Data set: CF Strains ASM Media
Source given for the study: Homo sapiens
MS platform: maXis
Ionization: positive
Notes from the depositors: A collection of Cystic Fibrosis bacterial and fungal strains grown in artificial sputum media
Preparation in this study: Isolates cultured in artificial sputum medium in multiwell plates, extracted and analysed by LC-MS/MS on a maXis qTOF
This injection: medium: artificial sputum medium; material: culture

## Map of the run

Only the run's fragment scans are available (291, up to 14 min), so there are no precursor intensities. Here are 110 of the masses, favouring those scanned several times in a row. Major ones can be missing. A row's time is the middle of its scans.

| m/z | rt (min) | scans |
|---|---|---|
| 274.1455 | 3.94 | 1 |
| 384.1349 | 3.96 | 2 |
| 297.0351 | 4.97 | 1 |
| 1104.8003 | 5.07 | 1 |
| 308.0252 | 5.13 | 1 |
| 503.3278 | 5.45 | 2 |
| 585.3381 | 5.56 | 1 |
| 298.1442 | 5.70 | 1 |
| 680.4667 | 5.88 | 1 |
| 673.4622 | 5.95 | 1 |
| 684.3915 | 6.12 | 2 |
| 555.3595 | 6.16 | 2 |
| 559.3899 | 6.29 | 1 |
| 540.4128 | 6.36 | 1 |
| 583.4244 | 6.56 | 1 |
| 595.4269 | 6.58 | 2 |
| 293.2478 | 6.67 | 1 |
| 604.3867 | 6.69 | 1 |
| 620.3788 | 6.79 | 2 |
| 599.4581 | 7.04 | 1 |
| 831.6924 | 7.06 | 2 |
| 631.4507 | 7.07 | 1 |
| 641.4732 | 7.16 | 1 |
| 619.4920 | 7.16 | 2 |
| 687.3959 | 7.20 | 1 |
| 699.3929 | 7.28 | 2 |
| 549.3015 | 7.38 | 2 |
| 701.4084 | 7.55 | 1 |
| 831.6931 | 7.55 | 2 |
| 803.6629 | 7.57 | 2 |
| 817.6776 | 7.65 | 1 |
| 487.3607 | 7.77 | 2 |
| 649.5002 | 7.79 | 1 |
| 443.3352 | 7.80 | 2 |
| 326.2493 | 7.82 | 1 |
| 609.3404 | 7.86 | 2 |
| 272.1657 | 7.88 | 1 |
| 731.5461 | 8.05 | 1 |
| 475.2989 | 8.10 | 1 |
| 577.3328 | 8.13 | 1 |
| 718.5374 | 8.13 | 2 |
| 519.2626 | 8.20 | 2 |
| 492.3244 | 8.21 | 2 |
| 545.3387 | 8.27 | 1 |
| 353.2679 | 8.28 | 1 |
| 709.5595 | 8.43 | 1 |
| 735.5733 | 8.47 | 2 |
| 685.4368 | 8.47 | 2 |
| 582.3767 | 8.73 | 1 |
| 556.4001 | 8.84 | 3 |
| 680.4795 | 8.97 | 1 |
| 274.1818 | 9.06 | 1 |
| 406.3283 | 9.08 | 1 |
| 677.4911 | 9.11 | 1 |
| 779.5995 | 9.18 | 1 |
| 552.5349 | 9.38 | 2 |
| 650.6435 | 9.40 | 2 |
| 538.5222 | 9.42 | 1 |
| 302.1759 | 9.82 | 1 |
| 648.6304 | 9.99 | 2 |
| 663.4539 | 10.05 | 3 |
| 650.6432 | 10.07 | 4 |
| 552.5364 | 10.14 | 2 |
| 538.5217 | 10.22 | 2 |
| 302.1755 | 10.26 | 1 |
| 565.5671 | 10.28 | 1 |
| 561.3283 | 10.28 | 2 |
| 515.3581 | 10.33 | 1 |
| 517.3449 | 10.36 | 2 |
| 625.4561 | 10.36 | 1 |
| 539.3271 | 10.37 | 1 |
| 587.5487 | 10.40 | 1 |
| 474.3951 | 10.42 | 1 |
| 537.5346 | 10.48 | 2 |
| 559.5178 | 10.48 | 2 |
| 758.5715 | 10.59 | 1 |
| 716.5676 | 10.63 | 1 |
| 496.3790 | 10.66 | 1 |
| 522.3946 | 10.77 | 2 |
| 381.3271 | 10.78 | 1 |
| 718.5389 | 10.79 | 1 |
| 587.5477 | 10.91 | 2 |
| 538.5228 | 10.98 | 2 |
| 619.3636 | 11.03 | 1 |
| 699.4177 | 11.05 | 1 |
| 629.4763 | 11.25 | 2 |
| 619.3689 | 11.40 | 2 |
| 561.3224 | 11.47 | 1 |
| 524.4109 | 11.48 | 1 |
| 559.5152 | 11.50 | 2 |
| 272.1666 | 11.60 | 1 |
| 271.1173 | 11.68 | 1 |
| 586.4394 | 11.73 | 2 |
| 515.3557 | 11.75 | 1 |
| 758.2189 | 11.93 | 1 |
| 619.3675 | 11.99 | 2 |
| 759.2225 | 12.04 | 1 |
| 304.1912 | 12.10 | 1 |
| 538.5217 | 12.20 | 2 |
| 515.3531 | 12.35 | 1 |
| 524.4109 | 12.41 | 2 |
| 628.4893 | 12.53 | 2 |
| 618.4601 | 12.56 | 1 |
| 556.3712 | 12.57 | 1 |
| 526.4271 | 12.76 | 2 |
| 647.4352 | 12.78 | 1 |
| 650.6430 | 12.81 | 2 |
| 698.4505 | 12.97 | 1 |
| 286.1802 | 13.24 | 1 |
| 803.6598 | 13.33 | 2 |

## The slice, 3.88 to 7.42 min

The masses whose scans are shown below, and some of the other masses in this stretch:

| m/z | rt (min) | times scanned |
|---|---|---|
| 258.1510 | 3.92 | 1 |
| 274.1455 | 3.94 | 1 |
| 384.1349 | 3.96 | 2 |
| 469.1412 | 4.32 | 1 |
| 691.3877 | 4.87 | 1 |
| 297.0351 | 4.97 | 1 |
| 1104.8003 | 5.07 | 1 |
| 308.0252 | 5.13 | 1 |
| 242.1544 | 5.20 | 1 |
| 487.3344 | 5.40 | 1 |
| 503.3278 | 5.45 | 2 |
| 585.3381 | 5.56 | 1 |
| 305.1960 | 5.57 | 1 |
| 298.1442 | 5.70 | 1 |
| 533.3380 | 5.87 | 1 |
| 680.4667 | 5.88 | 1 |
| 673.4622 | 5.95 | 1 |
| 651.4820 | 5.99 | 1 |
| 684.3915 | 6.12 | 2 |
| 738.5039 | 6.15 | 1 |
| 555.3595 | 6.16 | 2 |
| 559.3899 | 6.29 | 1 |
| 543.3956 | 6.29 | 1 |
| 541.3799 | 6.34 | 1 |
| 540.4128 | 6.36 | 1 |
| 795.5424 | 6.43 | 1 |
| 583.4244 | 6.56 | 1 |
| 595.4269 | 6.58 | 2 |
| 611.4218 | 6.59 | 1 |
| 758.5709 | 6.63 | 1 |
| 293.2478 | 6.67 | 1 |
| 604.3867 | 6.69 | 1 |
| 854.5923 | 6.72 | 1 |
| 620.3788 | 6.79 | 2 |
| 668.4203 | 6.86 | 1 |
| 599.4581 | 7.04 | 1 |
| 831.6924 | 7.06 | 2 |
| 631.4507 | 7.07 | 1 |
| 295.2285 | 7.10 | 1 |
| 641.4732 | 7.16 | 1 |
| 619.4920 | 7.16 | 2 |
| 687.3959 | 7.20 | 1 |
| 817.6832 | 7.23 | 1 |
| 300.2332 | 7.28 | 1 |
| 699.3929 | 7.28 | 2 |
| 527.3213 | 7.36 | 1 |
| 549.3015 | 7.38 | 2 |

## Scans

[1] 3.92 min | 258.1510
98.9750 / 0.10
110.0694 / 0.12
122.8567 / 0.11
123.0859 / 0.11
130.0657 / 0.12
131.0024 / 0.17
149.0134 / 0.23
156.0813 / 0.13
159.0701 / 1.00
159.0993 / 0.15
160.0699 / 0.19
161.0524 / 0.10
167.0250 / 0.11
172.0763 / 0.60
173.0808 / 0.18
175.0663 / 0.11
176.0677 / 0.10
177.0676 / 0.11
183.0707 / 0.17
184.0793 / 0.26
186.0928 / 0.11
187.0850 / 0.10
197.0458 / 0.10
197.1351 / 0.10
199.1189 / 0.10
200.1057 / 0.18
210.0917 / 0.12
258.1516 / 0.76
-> Small ions: 156.0813 C11H10N+, 130.0657 C9H8N+. Formula: undetermined. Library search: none.

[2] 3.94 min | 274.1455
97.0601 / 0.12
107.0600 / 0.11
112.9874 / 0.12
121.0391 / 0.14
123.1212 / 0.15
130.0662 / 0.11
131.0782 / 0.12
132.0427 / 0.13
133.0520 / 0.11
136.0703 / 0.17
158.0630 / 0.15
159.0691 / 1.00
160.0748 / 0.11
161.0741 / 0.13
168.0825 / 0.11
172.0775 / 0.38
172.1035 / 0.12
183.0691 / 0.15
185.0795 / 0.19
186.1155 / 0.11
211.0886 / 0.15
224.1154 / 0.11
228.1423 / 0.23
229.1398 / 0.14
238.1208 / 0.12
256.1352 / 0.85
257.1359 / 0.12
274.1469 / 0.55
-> Precursor loses H2O to 256.1352. Small ions: 130.0662 C9H8N+. Formula: undetermined. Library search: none.

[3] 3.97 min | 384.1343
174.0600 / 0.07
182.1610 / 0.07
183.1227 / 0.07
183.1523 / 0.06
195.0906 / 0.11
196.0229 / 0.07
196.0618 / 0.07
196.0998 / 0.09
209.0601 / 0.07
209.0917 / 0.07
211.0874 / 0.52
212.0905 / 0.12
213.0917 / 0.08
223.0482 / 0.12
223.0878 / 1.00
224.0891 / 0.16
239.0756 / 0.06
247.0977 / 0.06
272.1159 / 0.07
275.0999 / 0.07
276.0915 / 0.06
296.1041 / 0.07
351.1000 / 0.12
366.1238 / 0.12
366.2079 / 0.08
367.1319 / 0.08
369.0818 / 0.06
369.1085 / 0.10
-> Precursor loses H2O to 366.1238. Formula: undetermined. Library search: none.

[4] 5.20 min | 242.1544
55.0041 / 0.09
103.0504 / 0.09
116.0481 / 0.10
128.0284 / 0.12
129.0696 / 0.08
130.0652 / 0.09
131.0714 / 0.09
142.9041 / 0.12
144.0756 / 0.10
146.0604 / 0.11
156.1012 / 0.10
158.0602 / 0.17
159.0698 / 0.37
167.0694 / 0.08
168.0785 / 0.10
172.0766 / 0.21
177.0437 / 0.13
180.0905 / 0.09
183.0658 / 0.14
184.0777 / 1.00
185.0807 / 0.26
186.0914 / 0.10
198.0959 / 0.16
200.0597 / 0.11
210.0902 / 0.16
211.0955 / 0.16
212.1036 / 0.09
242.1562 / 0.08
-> Precursor loses C4H8 to 186.0914. Assigned ions: 186.0914 C12H12NO+, 172.0766 C11H10NO+, 158.0602 C10H8NO+, 146.0604 C9H8NO+. The ion is C16H20NO+. Much of the strong signal is not assigned to this ion.

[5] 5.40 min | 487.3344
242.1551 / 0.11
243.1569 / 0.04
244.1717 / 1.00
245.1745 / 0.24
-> Tentative composition C32H43N2O2+. Another ion of the same compound would help confirm this. Confidence 0.53.

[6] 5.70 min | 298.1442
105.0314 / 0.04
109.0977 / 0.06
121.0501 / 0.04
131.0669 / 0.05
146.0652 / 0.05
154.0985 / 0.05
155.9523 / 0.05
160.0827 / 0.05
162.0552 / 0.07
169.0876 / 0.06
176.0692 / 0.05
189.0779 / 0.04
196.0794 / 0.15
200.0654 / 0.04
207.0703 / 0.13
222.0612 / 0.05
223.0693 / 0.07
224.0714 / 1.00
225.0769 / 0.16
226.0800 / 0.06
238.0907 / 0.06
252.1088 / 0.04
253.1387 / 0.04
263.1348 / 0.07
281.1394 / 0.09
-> Assigned product ions: 224.0714 C14H10NO2+, 176.0692 C10H10NO2+, 162.0552 C9H8NO2+. Likely formula C18H19NO3 ([M+H]+, ion C18H20NO3+). Confidence 0.82.

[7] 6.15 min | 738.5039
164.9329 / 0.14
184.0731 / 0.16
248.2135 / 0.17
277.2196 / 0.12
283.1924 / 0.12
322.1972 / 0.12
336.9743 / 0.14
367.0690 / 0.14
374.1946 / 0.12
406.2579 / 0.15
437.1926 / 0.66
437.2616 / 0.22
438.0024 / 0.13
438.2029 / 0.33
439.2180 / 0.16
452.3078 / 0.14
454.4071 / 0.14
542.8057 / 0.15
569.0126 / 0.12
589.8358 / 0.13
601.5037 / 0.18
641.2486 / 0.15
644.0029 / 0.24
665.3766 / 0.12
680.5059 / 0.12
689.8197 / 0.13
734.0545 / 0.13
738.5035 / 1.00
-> Tentative composition C41H73NO8P+. A better scan would help confirm this.

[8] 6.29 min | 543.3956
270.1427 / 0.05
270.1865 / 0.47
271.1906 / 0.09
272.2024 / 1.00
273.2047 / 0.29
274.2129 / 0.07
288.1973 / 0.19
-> Tentative composition C36H51N2O2+. Confidence 0.82.

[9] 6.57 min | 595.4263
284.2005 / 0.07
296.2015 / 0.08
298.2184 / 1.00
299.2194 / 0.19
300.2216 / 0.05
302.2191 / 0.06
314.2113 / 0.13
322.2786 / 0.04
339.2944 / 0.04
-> Tentative composition C40H55N2O2+. A better scan would help confirm this. Confidence 0.79.

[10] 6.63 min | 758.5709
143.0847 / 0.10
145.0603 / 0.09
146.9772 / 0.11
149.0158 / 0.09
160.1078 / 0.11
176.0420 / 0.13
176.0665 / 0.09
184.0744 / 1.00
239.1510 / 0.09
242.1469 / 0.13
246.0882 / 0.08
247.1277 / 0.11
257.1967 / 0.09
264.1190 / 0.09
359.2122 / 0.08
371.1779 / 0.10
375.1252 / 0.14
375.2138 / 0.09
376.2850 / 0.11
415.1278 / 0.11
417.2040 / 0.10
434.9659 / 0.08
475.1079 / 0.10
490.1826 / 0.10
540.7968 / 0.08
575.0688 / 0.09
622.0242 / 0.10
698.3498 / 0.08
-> Likely formula C42H80NO8P ([M+H]+, ion C42H81NO8P+). Confidence 0.90.

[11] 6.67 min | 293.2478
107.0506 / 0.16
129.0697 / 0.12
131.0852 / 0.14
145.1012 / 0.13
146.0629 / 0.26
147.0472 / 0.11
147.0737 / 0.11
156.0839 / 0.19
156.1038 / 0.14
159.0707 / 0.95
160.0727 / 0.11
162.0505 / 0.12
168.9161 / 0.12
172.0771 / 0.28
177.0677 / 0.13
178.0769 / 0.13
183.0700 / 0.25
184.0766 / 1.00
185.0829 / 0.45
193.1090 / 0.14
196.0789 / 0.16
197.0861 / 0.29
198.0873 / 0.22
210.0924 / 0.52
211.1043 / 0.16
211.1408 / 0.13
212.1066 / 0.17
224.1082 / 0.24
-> Formula: undetermined. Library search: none.

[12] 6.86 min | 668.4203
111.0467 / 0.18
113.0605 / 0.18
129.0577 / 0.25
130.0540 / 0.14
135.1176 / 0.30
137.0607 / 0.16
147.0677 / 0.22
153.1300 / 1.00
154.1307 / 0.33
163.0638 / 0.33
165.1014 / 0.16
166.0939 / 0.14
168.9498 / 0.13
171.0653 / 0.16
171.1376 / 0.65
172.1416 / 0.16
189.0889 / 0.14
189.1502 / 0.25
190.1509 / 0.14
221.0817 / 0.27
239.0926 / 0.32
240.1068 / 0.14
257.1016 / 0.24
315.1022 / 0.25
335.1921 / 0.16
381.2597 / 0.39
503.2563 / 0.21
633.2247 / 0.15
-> Peaks explained: 239.0926 C12H15O5+, 171.1376 C10H19O2+. Tentative composition C32H62NO13+. Confidence 0.60.

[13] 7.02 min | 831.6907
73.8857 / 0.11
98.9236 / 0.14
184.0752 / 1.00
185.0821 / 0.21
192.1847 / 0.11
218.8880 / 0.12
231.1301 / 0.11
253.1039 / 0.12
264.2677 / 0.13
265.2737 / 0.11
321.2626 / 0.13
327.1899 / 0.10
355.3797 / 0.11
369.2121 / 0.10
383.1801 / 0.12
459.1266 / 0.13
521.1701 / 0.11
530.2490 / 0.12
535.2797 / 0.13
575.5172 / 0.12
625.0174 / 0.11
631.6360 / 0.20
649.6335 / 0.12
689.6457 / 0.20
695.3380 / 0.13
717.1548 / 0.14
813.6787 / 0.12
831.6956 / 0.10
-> Precursor loses H2O to 813.6787. Tentatively the lipid SM 42:1;O3 (C47H95N2O7P, [M+H]+). A better scan would help confirm this. Confidence 0.68.

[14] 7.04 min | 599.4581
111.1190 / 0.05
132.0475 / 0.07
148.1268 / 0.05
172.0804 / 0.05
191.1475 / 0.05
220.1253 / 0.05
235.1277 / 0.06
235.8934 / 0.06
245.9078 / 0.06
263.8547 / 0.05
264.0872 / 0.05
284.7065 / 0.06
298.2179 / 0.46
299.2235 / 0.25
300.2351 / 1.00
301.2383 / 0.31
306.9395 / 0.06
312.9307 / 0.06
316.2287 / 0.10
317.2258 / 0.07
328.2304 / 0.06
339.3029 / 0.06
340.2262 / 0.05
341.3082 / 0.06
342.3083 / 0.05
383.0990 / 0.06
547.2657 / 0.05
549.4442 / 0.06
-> Tentative composition C40H59N2O2+. A better scan would help confirm this.

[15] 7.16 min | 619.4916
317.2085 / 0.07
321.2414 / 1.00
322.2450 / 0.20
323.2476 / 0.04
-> Tentative composition C36H68NaO6+. Confidence 0.82.

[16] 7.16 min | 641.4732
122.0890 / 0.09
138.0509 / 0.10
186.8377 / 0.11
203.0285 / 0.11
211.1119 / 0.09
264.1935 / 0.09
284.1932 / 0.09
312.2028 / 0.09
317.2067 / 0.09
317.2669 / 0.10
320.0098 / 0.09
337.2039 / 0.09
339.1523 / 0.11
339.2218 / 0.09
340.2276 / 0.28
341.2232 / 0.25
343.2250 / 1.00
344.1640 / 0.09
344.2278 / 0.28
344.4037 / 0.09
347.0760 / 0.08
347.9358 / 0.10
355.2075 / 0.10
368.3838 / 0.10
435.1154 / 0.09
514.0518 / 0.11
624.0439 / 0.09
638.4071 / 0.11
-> Formula: undetermined. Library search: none.

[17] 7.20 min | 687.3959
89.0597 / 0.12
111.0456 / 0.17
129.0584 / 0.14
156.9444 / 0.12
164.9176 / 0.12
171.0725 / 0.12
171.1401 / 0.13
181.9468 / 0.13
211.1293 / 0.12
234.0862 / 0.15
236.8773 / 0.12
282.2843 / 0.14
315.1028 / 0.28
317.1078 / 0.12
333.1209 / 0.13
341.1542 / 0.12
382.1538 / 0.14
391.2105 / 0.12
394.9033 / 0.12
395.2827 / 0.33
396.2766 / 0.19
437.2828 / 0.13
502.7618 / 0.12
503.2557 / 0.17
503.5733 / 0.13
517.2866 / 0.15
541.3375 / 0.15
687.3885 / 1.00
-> Precursor loses C6H10O4 to 541.3375. Tentative composition C33H60NaO13+. A better scan would help confirm this.

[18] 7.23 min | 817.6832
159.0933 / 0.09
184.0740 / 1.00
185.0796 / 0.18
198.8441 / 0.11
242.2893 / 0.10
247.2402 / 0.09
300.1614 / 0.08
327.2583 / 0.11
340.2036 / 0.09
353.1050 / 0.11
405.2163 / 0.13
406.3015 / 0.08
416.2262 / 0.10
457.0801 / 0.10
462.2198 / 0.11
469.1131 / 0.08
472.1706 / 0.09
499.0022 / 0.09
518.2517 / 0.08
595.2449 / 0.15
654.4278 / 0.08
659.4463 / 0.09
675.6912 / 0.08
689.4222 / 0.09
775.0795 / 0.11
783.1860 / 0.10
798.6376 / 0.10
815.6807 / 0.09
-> Tentative composition C46H94N2O7P+. A better scan would help confirm this. Confidence 0.74.

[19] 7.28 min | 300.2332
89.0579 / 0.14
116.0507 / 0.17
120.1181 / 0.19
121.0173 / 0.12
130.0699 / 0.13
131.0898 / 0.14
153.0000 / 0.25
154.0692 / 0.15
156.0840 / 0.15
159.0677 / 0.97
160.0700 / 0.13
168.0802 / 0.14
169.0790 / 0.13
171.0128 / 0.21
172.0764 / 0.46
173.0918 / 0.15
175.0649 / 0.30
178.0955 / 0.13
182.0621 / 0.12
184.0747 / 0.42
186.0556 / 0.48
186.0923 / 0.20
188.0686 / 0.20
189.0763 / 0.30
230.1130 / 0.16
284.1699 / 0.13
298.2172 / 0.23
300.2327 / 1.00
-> Small ions: 116.0507 C8H6N+. Formula: undetermined. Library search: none.

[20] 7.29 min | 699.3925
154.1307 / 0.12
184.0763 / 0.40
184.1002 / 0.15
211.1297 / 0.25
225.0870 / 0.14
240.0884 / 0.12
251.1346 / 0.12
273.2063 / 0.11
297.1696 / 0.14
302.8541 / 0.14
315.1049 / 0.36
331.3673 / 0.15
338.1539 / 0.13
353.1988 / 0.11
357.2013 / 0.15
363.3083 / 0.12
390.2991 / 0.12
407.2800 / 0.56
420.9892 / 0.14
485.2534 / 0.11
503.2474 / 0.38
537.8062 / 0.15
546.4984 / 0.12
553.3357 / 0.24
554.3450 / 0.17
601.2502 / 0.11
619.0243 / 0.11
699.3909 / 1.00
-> Precursor loses C6H10O4 to 553.3357. Formula: undetermined. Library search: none.

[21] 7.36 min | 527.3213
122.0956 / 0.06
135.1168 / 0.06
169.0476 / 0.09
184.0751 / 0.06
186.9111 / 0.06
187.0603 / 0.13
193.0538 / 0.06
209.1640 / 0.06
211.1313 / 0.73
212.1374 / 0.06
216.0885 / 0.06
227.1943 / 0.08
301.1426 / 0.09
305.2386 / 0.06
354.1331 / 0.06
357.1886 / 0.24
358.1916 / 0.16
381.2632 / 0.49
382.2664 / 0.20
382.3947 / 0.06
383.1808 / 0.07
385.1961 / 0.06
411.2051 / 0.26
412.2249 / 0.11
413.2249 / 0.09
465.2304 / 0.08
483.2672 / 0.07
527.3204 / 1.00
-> Precursor loses C6H10O4 to 381.2632. Likely Rha-C10-C10, CCCCCCCC(CC(=O)O)OC(=O)CC(CCCCCCC)OC1OC(C)C(O)C(O)C1O or a close isomer (C26H48O9, [M+Na]+). A better scan would help confirm this. Confidence 0.76.

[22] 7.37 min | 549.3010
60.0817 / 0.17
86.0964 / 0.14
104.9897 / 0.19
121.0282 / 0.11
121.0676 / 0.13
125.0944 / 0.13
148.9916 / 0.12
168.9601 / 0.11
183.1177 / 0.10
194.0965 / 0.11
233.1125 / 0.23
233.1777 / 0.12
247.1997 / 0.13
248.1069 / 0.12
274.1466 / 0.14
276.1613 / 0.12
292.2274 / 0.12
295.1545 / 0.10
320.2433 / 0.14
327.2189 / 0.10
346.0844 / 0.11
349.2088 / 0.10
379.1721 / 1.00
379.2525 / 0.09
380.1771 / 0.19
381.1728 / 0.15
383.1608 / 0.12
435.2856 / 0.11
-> Elutes with scan 21, and together they fit one molecule, C26H48O9, as [M+Na]+ there and [M+2Na-H]+ here. From this scan alone: Small ions: 86.0964 C5H12N+, 60.0817 C3H10N+. Formula: undetermined. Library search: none.

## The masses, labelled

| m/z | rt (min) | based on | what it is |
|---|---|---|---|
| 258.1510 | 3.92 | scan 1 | unknown |
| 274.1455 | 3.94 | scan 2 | unknown |
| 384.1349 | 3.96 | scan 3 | unknown |
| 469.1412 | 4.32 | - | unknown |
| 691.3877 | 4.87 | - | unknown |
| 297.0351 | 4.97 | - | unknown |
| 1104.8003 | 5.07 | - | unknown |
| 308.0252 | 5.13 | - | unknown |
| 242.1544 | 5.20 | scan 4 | probably C16H20NO+ (the spectrum may be mixed) |
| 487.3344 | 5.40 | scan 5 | tentatively C32H43N2O2+ |
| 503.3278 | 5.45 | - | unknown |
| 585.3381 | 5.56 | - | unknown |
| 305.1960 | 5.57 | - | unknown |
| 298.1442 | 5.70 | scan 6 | probably C18H19NO3 [M+H]+ |
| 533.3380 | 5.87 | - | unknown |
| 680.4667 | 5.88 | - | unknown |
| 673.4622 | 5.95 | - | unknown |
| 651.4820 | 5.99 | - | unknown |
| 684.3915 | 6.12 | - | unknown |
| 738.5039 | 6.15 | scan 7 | tentatively C41H73NO8P+ |
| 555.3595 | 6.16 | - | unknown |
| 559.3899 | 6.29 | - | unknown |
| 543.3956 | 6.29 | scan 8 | tentatively C36H51N2O2+ |
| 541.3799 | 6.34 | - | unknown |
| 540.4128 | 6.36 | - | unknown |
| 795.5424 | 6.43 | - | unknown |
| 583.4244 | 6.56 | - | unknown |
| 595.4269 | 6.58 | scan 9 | tentatively C40H55N2O2+ |
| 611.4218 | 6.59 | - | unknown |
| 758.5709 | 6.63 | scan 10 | probably C42H80NO8P [M+H]+ |
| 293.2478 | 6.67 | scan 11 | unknown |
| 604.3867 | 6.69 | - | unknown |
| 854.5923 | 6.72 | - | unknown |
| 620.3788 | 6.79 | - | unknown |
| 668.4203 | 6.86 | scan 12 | tentatively C32H62NO13+ |
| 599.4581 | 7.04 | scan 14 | tentatively C40H59N2O2+ |
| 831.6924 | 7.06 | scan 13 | tentatively SM 42:1;O3, C47H95N2O7P [M+H]+ |
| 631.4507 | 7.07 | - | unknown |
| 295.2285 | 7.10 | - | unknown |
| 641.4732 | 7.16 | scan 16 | unknown |
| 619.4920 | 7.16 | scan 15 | tentatively C36H68NaO6+ |
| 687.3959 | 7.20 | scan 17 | tentatively C33H60NaO13+ |
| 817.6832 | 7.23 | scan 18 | tentatively C46H94N2O7P+ |
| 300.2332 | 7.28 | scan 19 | unknown |
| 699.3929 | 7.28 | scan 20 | unknown |
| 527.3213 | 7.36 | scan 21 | likely Rha-C10-C10 or an isomer, C26H48O9 [M+Na]+ |
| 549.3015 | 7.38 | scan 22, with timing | probably [M+2Na-H]+ of the molecule that gives 527.3213 (likely Rha-C10-C10 or an isomer) |

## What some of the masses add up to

- At 7.36 min, 2 masses probably come from one molecule, likely Rha-C10-C10 or an isomer (C26H48O9): 527.3213 [M+Na]+ and 549.3015 [M+2Na-H]+.